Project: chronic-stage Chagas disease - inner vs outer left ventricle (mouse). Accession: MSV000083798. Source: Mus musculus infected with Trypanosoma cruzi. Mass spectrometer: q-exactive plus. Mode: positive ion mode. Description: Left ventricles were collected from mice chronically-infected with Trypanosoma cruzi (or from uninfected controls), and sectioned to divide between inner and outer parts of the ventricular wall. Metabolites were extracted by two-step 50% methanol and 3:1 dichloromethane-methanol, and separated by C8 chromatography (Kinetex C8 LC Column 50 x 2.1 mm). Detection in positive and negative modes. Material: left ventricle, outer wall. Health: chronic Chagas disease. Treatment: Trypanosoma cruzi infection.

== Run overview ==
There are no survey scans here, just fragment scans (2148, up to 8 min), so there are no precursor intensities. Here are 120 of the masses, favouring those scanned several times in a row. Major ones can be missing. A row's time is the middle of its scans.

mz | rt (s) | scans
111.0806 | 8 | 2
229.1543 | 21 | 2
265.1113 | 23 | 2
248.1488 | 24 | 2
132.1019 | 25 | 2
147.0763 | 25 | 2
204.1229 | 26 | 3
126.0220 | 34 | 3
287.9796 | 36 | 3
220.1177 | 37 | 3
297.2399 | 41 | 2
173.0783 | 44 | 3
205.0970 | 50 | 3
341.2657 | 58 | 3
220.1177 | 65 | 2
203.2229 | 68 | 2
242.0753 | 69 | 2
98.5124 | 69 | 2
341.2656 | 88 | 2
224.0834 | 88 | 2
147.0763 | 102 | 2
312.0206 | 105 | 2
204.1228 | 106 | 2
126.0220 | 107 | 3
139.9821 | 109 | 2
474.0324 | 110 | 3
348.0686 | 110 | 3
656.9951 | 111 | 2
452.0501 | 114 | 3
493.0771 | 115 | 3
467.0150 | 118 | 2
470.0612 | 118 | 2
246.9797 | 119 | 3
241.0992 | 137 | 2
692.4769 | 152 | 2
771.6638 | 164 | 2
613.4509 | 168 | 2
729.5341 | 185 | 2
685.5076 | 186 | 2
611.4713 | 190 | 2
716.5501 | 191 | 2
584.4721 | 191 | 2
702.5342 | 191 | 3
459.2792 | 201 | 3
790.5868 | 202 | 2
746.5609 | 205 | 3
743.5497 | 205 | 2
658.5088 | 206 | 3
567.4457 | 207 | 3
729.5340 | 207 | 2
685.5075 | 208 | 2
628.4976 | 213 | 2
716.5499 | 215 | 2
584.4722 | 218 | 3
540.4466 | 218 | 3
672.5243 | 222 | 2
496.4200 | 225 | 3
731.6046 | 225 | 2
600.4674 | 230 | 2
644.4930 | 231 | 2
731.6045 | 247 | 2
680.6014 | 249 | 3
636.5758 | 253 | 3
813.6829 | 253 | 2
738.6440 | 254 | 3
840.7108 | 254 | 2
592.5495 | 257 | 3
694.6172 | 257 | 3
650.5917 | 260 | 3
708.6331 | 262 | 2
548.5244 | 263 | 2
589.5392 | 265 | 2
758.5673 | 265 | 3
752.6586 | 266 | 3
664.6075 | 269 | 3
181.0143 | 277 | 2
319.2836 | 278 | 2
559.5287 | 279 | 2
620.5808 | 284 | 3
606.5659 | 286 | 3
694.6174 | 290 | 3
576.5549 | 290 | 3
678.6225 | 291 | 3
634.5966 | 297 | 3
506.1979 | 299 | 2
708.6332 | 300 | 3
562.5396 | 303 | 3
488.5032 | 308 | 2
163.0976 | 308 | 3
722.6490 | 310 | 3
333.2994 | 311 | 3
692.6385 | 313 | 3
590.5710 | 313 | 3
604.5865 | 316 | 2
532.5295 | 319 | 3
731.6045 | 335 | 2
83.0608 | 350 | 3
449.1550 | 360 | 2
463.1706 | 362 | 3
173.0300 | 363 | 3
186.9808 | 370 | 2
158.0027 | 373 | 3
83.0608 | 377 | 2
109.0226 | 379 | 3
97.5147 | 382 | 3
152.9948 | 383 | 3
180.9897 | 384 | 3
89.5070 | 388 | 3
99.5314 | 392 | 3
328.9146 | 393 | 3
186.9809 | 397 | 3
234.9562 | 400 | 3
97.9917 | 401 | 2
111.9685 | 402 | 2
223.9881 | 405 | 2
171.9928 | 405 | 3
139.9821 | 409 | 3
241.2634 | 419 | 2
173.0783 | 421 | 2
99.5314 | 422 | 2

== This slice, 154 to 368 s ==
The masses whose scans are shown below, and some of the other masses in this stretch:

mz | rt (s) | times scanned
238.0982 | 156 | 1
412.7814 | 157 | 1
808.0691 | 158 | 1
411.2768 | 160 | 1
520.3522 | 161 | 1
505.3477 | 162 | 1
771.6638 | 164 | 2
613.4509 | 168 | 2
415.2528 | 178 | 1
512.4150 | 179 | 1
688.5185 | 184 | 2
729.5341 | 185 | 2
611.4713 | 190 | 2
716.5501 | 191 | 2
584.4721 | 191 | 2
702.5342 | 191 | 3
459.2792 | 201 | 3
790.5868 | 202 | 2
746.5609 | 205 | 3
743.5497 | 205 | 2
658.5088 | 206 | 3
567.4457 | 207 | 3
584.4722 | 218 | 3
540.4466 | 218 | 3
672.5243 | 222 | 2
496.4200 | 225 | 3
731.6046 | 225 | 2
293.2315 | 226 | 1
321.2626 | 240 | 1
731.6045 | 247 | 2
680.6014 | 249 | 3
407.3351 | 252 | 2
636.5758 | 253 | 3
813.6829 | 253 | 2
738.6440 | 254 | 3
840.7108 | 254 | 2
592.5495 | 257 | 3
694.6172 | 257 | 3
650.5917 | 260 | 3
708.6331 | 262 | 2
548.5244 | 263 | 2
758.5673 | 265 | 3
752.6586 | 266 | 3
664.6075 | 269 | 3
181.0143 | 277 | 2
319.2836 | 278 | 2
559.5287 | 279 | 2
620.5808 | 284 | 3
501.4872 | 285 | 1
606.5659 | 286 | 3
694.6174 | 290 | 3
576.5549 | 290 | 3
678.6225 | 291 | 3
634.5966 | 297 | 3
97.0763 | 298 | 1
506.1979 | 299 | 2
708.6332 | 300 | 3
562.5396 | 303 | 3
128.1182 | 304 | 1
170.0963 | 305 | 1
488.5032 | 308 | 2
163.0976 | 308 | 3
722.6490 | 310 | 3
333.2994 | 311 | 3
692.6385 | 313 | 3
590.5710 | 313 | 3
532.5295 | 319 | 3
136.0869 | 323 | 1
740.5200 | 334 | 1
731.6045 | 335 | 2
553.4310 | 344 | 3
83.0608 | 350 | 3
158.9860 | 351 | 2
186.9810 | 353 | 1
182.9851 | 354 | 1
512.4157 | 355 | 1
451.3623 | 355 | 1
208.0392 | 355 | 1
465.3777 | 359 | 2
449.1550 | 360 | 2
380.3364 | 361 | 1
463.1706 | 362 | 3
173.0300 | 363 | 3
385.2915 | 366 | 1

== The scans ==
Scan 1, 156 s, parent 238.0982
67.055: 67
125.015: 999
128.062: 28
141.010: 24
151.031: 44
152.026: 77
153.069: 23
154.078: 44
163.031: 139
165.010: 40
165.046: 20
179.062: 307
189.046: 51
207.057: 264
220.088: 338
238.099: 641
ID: Neutral formula C13H16ClNO ([M+H]+); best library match Ketamine, SMILES C1CCCC(=O)C1(NC)c1ccccc1Cl. Stereochemistry is not determined. Compound class: Benzenoids / Benzene and substituted derivatives.
Peaks:
- 67.055 C5H7+
- 125.015 C7H6Cl+ chlorobenzyl
- 141.010 C7H6ClO+ (C6H11N lost)
- 151.031 C9H8Cl+ (C4H9NO lost)
- 152.026 C8H7ClN+ (C5H10O lost)
- 163.031 C10H8Cl+ (C3H9NO lost)
- 165.010 C9H6ClO+ (C4H11N lost)
- 165.046 C10H10Cl+ (C3H7NO lost)
- 179.062 C11H12Cl+ (C2H5NO lost)
- 189.046 C12H10Cl+
- 207.057 C12H12ClO+ (CH5N lost)
- 220.088 C13H15ClN+ (H2O lost)
- 238.099 C13H17ClNO+ (precursor)

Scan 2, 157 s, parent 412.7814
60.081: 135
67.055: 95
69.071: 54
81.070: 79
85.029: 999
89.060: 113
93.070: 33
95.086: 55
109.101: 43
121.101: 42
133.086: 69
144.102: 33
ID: By mass alone: 95.086 C7H11+, 89.060 C4H9O2+, 85.029 C4H5O2+, 81.070 C6H9+, 69.071 C5H9+, 67.055 C5H7+, 60.081 C3H10N+. Often a marker: 85.029 (the acylcarnitine marker); isomers are possible.

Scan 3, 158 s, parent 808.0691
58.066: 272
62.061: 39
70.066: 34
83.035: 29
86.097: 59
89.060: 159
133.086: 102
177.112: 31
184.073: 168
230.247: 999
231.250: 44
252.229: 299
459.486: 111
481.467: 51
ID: By mass alone: 89.060 C4H9O2+, 86.097 C5H12N+, 58.066 C3H8N+. Often a marker: 89.060 (polyethylene glycol unit); isomers are possible.

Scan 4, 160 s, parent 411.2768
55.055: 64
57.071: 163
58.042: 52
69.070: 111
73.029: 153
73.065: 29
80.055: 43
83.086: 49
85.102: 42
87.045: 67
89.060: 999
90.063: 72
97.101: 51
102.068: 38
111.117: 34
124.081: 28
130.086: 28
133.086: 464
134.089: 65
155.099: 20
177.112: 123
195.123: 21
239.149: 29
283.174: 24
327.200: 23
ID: Ion formula probably C20H43O6S+. Estimated probability 0.58.
Chance of each structure for C20H42O6S [M+H]+:
- 2-(2-hexadecoxyethoxy)ethyl hydrogen sulfate, CCCCCCCCCCCCCCCCOCCOCCOS(=O)(=O)O, p=0.39
- 1-(2-hydroxyethoxy)octadecan-2-yl hydrogen sulfate, CCCCCCCCCCCCCCCCC(COCCO)OS(=O)(=O)O, p=0.03
- something else, p=0.58
Peaks:
- 55.055 C4H7+
- 57.071 C4H9+
- 69.070 C5H9+
- 73.029 C3H5O2+
- 83.086 C6H11+
- 85.102 C6H13+
- 87.045 C4H7O2+
- 89.060 C4H9O2+
- 97.101 C7H13+

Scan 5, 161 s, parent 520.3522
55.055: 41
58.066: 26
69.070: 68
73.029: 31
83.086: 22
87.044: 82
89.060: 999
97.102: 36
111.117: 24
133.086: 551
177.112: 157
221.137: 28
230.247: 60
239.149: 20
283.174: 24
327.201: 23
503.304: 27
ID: By mass alone: 89.060 C4H9O2+, 87.044 C4H7O2+, 69.070 C5H9+. Often a marker: 89.060 (polyethylene glycol unit); isomers are possible.

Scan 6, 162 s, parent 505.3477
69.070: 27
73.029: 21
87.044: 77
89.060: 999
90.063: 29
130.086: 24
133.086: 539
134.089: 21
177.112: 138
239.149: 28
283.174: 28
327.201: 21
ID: Formula candidates: C25H49N2O8+ 0.34. By mass alone: 89.060 C4H9O2+, 87.044 C4H7O2+. Often a marker: 89.060 (polyethylene glycol unit); isomers are possible.

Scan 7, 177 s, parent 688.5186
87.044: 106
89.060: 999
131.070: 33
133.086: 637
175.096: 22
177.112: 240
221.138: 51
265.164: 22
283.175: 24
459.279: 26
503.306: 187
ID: Level 3: related to the [M+NH4]+ ion of Polidocanol, CCCCCCCCCCCCOCCOCCOCCOCCOCCOCCOCCOCCOCCO, with +C4H8O2 (+88.0524 Da). Likely C34H70O12, observed as [M+NH4]+. The link is tentative.
Peaks:
- 87.044 C4H7O2+
- 89.060 C4H9O2+
- 131.070 C6H11O3+
- 175.096 C8H15O4+
- 221.138 C10H21O5+
- 265.164 C12H25O6+
- 283.175 C12H27O7+
- 459.279 C20H43O11+
- 503.306 C22H47O12+

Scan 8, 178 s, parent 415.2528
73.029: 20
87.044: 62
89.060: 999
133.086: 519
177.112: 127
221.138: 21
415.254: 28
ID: Formula C18H38O10, ion [M+H]+. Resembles Nonaethylene glycol (OCCOCCOCCOCCOCCOCCOCCOCCOCCO) but not peak for peak; possibly an isomer. Belongs to Organooxygen compounds.
Peaks:
- 87.044 C4H7O2+
- 89.060 C4H9O2+
- 221.138 C10H21O5+
- 415.254 C18H39O10+ (precursor)

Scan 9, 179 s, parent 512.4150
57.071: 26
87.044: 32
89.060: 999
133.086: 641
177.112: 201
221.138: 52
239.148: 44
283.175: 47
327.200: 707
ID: Level 3: related to the [M+NH4]+ ion of Polidocanol, CCCCCCCCCCCCOCCOCCOCCOCCOCCOCCOCCOCCOCCO, with -C4H8O2 (-88.0524 Da). Formula C26H54O8, [M+NH4]+. The scaffold is a hypothesis.
Peaks:
- 57.071 C4H9+
- 87.044 C4H7O2+
- 89.060 C4H9O2+
- 221.138 C10H21O5+
- 239.148 C10H23O6+
- 283.175 C12H27O7+
- 327.200 C14H31O8+

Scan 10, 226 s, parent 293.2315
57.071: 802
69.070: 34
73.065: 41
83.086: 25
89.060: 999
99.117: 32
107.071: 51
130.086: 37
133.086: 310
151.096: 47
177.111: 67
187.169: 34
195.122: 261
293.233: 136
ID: Likely formula C15H32O5 ([M+H]+, ion C15H33O5+). Estimated probability 0.99. Class: Organooxygen compounds.
Chance of each structure for C15H32O5 [M+H]+:
- 2-[2-[2-(2-heptoxyethoxy)ethoxy]ethoxy]ethanol, CCCCCCCOCCOCCOCCOCCO, p=0.49
- 2-[2-[2-[2-(5-methylhexoxy)ethoxy]ethoxy]ethoxy]ethanol, CC(C)CCCCOCCOCCOCCOCCO, p=0.05
- 2-[2-[2-[2-(4-methylhexoxy)ethoxy]ethoxy]ethoxy]ethanol, CCC(C)CCCOCCOCCOCCOCCO, p=0.04
- something else, p=0.42
Peaks:
- 57.071 C4H9+
- 73.065 C4H9O+
- 89.060 C4H9O2+
- 107.071 C4H11O3+
- 151.096 C6H15O4+
- 195.122 C8H19O5+ (C7H14 lost)
- 293.233 C15H33O5+ (precursor)

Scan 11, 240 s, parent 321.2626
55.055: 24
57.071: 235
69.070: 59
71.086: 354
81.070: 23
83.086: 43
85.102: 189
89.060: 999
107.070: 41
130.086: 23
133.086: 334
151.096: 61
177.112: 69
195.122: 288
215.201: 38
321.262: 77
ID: Likely formula C17H36O5 ([M+H]+, ion C17H37O5+). Estimated probability 0.97. Class: Organooxygen compounds.
Peaks:
- 57.071 C4H9+
- 69.070 C5H9+
- 71.086 C5H11+
- 83.086 C6H11+
- 85.102 C6H13+
- 107.070 C4H11O3+
- 151.096 C6H15O4+
- 195.122 C8H19O5+
- 321.262 C17H37O5+ (precursor)

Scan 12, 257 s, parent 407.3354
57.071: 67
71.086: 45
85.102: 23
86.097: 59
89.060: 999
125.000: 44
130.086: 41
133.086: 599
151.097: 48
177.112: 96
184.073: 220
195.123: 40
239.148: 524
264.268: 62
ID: Formula C22H46O6, ion [M+H]+. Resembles Laureth-5 (CCCCCCCCCCCCOCCOCCOCCOCCOCCO) but not peak for peak; possibly an isomer. The spectrum does not place double bonds or branches. Class: Organic oxygen compounds / Organooxygen compounds.
Peaks:
- 57.071 C4H9+
- 71.086 C5H11+
- 85.102 C6H13+
- 151.097 C6H15O4+
- 195.123 C8H19O5+
- 239.148 C10H23O6+

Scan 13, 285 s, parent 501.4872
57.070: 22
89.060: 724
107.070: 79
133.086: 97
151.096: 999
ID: Ion formula probably C31H65O4+. Estimated probability 0.88. Class: Organooxygen compounds.
Peaks:
- 107.070 C4H11O3+
- 151.096 C6H15O4+

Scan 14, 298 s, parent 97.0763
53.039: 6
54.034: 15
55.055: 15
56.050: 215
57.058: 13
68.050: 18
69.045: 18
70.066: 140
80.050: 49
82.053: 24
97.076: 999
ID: The ion is C5H9N2+. Estimated probability 1.00.
Peaks:
- 54.034 C3H4N+ (C2H5N lost)
- 55.055 C4H7+ (CH2N2 lost)
- 56.050 C3H6N+ (C2H3N lost)
- 68.050 C4H6N+ (CH3N lost)
- 69.045 C3H5N2+ (C2H4 lost)
- 70.066 C4H8N+ (HCN lost)
- 80.050 C5H6N+ (NH3 lost)
- 97.076 C5H9N2+ (precursor)

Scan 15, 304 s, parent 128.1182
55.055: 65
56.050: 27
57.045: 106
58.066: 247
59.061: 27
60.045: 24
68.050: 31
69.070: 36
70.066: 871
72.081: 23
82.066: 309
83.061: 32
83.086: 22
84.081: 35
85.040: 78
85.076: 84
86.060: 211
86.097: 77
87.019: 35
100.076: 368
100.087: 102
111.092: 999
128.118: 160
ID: The ion is C6H14N3+. Estimated probability 1.00.
Chance of each structure for C6H13N3 [M+H]+:
- 3-(3-aminopropylamino)propanenitrile, N#CCCNCCCN, p=0.10
- (2-methyl-1,4,5,6-tetrahydropyrimidin-6-yl)methanamine, CC1=NCCC(CN)N1, p=0.06
- something else, p=0.84
Peaks:
- 55.055 C4H7+ (C2H7N3 lost)
- 57.045 C2H5N2+ (C4H9N lost)
- 58.066 C3H8N+ (C3H6N2 lost)
- 70.066 C4H8N+ (C2H6N2 lost)
- 82.066 C5H8N+ (CH6N2 lost)
- 85.076 C4H9N2+ (C2H5N lost)
- 86.097 C5H12N+ (CH2N2 lost)
- 100.087 C4H10N3+ (C2H4 lost)
- 111.092 C6H11N2+ (NH3 lost)
- 128.118 C6H14N3+ (precursor)

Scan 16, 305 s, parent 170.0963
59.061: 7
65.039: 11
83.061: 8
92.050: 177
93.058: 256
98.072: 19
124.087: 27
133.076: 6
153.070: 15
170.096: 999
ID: The ion is C12H12N+. Estimated probability 1.00. Class: Benzene and substituted derivatives.
Peaks:
- 65.039 C5H5+
- 92.050 C6H6N+ (C6H6 lost)
- 93.058 C6H7N+•
- 153.070 C12H9+ (NH3 lost)
- 170.096 C12H12N+ (precursor)

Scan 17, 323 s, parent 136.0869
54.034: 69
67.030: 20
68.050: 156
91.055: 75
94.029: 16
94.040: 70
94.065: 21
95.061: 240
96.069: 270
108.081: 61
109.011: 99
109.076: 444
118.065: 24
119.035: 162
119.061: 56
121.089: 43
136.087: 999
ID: The ion is C7H10N3+. Estimated probability 1.00.
Peaks:
- 54.034 C3H4N+ (C4H6N2 lost)
- 67.030 C3H3N2+ (C4H7N lost)
- 68.050 C4H6N+ (C3H4N2 lost)
- 94.040 C4H4N3+ (C3H6 lost)
- 94.065 C6H8N+ (CH2N2 lost)
- 95.061 C5H7N2+ (C2H3N lost)
- 109.076 C6H9N2+ (HCN lost)
- 119.061 C7H7N2+ (NH3 lost)
- 136.087 C7H10N3+ (precursor)

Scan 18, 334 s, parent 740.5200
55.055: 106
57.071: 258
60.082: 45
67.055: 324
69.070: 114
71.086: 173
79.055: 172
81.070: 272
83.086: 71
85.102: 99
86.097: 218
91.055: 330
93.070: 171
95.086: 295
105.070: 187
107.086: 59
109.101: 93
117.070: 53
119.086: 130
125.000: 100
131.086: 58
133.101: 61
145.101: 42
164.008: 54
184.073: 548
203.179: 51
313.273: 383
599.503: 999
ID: The ion is C41H75NO8P+. Estimated probability 1.00. Class: Glycerophospholipids.
Peaks:
- 55.055 C4H7+
- 57.071 C4H9+
- 60.082 C3H10N+
- 67.055 C5H7+
- 69.070 C5H9+
- 71.086 C5H11+
- 79.055 C6H7+
- 81.070 C6H9+
- 83.086 C6H11+
- 85.102 C6H13+
- 86.097 C5H12N+
- 91.055 C7H7+
- 93.070 C7H9+
- 95.086 C7H11+
- 105.070 C8H9+
- 107.086 C8H11+
- 109.101 C8H13+
- 117.070 C9H9+
- 119.086 C9H11+
- 125.000 C2H6O4P+
- 131.086 C10H11+
- 145.101 C11H13+
- 184.073 C5H15NO4P+
- 203.179 C15H23+
- 313.273 C19H37O3+
- 599.503 C39H67O4+

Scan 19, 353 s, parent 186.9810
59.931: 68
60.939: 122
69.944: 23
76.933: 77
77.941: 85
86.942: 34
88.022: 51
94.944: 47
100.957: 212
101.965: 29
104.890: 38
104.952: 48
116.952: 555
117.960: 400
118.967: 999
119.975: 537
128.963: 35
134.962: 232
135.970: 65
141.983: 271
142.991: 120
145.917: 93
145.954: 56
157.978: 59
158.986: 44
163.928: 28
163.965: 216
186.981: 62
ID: Likely inorganic or metal-containing ion. Estimated probability 0.80.

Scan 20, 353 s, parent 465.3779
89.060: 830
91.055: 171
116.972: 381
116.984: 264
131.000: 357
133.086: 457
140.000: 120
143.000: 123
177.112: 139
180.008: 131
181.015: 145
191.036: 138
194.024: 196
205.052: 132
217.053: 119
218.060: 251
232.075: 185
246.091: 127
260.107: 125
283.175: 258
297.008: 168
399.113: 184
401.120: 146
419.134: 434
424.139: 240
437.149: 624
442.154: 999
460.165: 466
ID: Ion formula probably C25H53O7+. Some main peaks are unassigned, so the spectrum may be mixed.

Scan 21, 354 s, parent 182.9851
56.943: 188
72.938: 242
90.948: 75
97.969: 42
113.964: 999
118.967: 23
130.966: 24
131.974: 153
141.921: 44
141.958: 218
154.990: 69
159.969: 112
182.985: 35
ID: Likely inorganic or metal-containing ion. Estimated probability 0.80.

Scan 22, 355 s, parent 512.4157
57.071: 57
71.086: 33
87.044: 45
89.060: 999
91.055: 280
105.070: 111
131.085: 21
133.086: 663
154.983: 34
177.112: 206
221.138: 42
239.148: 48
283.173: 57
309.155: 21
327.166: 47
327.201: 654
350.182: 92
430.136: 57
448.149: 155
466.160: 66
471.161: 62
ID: Ion formula probably C26H58NO8+. Another ion of the same compound would help confirm this. Estimated probability 0.88.
Peaks:
- 57.071 C4H9+
- 87.044 C4H7O2+
- 89.060 C4H9O2+
- 91.055 C7H7+
- 105.070 C8H9+
- 221.138 C10H21O5+
- 239.148 C10H23O6+
- 327.201 C14H31O8+

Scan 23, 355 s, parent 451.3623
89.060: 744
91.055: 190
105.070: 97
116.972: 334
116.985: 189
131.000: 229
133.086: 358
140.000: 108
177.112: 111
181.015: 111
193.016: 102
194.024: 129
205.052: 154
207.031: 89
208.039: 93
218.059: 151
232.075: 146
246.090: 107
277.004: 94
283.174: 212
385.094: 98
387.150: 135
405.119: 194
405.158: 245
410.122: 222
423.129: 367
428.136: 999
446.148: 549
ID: Likely formula C24H50O7 ([M+H]+, ion C24H51O7+). Some main peaks are unassigned, so the spectrum may be mixed.

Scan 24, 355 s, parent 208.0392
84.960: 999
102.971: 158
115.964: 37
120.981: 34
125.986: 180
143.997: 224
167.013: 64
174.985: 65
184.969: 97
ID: Likely inorganic or metal-containing ion. Estimated probability 0.80.

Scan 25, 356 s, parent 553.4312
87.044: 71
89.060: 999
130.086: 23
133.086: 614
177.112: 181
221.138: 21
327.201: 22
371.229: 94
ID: Likely formula C29H60O9 ([M+H]+, ion C29H61O9+). Estimated probability 0.82.
Chance of each structure for C29H60O9 [M+H]+:
- CCCCCCCCCCCC(C)OCCOCCOCCOCCOCCOCCOCCOCCO, p=0.14
- CCCCCCCCCCCCCOCCOCCOCCOCCOCCOCCOCCOCCO, p=0.11
- something else, p=0.75
Peaks:
- 87.044 C4H7O2+
- 89.060 C4H9O2+
- 371.229 C16H35O9+

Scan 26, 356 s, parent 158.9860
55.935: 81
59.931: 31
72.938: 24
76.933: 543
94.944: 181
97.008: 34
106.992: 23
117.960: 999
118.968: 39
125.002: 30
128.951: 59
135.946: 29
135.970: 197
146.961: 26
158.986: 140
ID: Likely inorganic or metal-containing ion. Estimated probability 0.80.

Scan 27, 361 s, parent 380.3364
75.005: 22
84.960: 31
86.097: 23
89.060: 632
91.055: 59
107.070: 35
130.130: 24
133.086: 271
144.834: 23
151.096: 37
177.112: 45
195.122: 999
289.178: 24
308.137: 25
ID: Tentatively 3,6,9,12-Tetraoxatetracosan-1-ol, CCCCCCCCCCCCOCCOCCOCCOCCO or a related isomer (C20H42O5, [M+NH4]+). Estimated probability 0.68. Class: Organooxygen compounds.
Peaks:
- 91.055 C7H7+
- 195.122 C8H19O5+

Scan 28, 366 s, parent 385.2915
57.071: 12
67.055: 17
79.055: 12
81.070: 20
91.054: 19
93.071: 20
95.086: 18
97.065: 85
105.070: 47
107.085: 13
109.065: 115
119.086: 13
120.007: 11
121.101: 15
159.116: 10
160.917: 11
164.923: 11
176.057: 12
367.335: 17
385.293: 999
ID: Comes out with scan 27, and together they fit one molecule, C20H42O5, as [M+NH4]+ there and [M+Na]+ here. That would make the ion C20H42NaO5+.
Peaks:
- 57.071 C4H9+
- 67.055 C5H7+
- 79.055 C6H7+
- 81.070 C6H9+
- 91.054 C7H7+
- 93.071 C7H9+
- 95.086 C7H11+
- 97.065 C6H9O+
- 105.070 C8H9+
- 107.085 C8H11+
- 109.065 C7H9O+
- 119.086 C9H11+
- 121.101 C9H13+
- 159.116 C12H15+
- 385.293 C20H42NaO5+ (precursor)

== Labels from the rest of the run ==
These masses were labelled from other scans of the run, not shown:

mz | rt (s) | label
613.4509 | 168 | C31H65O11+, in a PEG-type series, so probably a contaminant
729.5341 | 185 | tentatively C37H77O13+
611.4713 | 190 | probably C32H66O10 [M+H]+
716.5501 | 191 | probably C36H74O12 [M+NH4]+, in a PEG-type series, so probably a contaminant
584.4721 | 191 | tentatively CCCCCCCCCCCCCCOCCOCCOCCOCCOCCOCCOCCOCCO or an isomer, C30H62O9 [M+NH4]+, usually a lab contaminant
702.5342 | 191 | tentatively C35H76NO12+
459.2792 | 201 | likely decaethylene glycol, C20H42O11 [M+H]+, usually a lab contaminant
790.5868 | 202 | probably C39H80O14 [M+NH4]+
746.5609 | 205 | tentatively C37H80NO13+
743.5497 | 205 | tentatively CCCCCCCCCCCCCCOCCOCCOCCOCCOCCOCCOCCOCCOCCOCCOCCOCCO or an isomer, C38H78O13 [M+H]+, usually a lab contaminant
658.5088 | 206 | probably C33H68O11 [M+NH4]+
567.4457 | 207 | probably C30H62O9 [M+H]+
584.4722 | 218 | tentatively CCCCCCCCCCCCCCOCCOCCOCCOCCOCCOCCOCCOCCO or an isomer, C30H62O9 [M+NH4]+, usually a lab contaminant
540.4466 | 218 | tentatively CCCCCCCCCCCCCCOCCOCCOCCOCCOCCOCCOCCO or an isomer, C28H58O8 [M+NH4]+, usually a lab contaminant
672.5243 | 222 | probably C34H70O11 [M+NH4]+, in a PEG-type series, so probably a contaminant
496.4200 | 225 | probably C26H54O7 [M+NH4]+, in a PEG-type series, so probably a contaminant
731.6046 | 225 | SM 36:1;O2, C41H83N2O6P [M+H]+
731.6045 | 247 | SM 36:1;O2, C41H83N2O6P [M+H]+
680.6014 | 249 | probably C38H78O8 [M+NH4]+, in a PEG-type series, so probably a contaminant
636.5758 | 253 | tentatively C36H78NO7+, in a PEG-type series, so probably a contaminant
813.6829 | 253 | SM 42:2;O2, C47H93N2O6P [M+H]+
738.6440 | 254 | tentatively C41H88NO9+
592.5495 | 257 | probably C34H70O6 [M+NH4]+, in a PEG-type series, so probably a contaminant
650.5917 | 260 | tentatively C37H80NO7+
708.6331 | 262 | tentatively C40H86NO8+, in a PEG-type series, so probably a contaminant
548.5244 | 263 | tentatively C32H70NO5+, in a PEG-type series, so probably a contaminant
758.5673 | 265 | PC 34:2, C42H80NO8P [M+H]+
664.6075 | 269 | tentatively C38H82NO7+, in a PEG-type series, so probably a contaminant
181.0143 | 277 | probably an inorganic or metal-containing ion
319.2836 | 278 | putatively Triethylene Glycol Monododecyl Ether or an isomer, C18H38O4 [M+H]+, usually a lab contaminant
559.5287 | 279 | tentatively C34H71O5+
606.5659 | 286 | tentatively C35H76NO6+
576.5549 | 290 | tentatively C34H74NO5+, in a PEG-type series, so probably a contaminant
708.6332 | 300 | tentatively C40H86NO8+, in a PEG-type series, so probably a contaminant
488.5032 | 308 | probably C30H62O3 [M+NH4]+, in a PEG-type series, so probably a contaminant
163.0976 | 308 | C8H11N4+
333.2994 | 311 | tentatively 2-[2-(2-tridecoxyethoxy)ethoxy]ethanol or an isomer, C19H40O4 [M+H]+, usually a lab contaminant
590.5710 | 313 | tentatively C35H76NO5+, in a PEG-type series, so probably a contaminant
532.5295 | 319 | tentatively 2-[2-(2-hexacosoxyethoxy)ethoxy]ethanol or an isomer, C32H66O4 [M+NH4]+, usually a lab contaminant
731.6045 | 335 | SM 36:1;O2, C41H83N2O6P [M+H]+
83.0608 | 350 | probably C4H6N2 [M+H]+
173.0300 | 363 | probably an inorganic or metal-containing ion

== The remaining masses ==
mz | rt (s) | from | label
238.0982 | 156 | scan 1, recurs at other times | putatively Ketamine, C13H16ClNO [M+H]+ (perhaps background, or a peak's tail)
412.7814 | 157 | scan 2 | no label
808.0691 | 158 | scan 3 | no label
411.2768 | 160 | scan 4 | tentatively C20H43O6S+
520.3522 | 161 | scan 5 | no label
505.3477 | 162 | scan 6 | no label
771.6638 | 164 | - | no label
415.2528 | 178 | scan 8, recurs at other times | tentatively Nonaethylene glycol or an isomer, C18H38O10 [M+H]+, usually a lab contaminant (perhaps background, or a peak's tail)
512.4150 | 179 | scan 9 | probably C26H54O8 [M+NH4]+, in a PEG-type series, so probably a contaminant
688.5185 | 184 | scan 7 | probably C34H70O12 [M+NH4]+, in a PEG-type series, so probably a contaminant
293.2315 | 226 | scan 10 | probably C15H32O5 [M+H]+
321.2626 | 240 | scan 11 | probably C17H36O5 [M+H]+
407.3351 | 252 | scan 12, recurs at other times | tentatively Laureth-5 or an isomer, C22H46O6 [M+H]+, usually a lab contaminant (perhaps background, or a peak's tail)
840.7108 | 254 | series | likely an ethoxylated polymer, in a series 44.026 Da apart in neutral mass
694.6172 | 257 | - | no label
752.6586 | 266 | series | likely an ethoxylated polymer, in a series 44.026 Da apart in neutral mass
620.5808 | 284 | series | likely an ethoxylated polymer, in a series 44.026 Da apart in neutral mass
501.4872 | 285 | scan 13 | tentatively C31H65O4+, in a PEG-type series, so probably a contaminant
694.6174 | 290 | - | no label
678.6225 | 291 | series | likely an ethoxylated polymer, in a series 44.026 Da apart in neutral mass
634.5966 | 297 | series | likely an ethoxylated polymer, in a series 44.026 Da apart in neutral mass
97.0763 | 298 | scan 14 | C5H9N2+
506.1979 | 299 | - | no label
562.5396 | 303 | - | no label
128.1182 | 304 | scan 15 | C6H14N3+
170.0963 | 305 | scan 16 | C12H12N+
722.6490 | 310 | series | likely an ethoxylated polymer, in a series 44.026 Da apart in neutral mass
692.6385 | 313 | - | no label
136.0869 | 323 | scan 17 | C7H10N3+
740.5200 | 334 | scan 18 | C41H75NO8P+
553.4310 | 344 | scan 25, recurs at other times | probably C29H60O9 [M+H]+ (perhaps background, or a peak's tail)
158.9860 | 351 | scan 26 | probably an inorganic or metal-containing ion
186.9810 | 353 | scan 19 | probably an inorganic or metal-containing ion
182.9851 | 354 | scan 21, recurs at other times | probably an inorganic or metal-containing ion (perhaps background, or a peak's tail)
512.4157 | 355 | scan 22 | tentatively C26H58NO8+
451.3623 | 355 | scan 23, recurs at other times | probably C24H50O7 [M+H]+ (the spectrum may be mixed) (perhaps background, or a peak's tail)
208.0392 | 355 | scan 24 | probably an inorganic or metal-containing ion
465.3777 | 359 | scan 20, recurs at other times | tentatively C25H53O7+ (the spectrum may be mixed) (perhaps background, or a peak's tail)
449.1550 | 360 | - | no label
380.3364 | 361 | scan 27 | tentatively 3,6,9,12-Tetraoxatetracosan-1-ol or an isomer, C20H42O5 [M+NH4]+, usually a lab contaminant
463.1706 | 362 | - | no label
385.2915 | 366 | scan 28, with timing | probably [M+Na]+ of the molecule that gives 380.3364 (tentatively 3,6,9,12-Tetraoxatetracosan-1-ol or an isomer), usually a lab contaminant

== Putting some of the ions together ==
- At 361 s, 2 masses probably come from one molecule, tentatively 3,6,9,12-Tetraoxatetracosan-1-ol or an isomer (C20H42O5), usually a lab contaminant: 380.3364 [M+NH4]+ and 385.2915 [M+Na]+.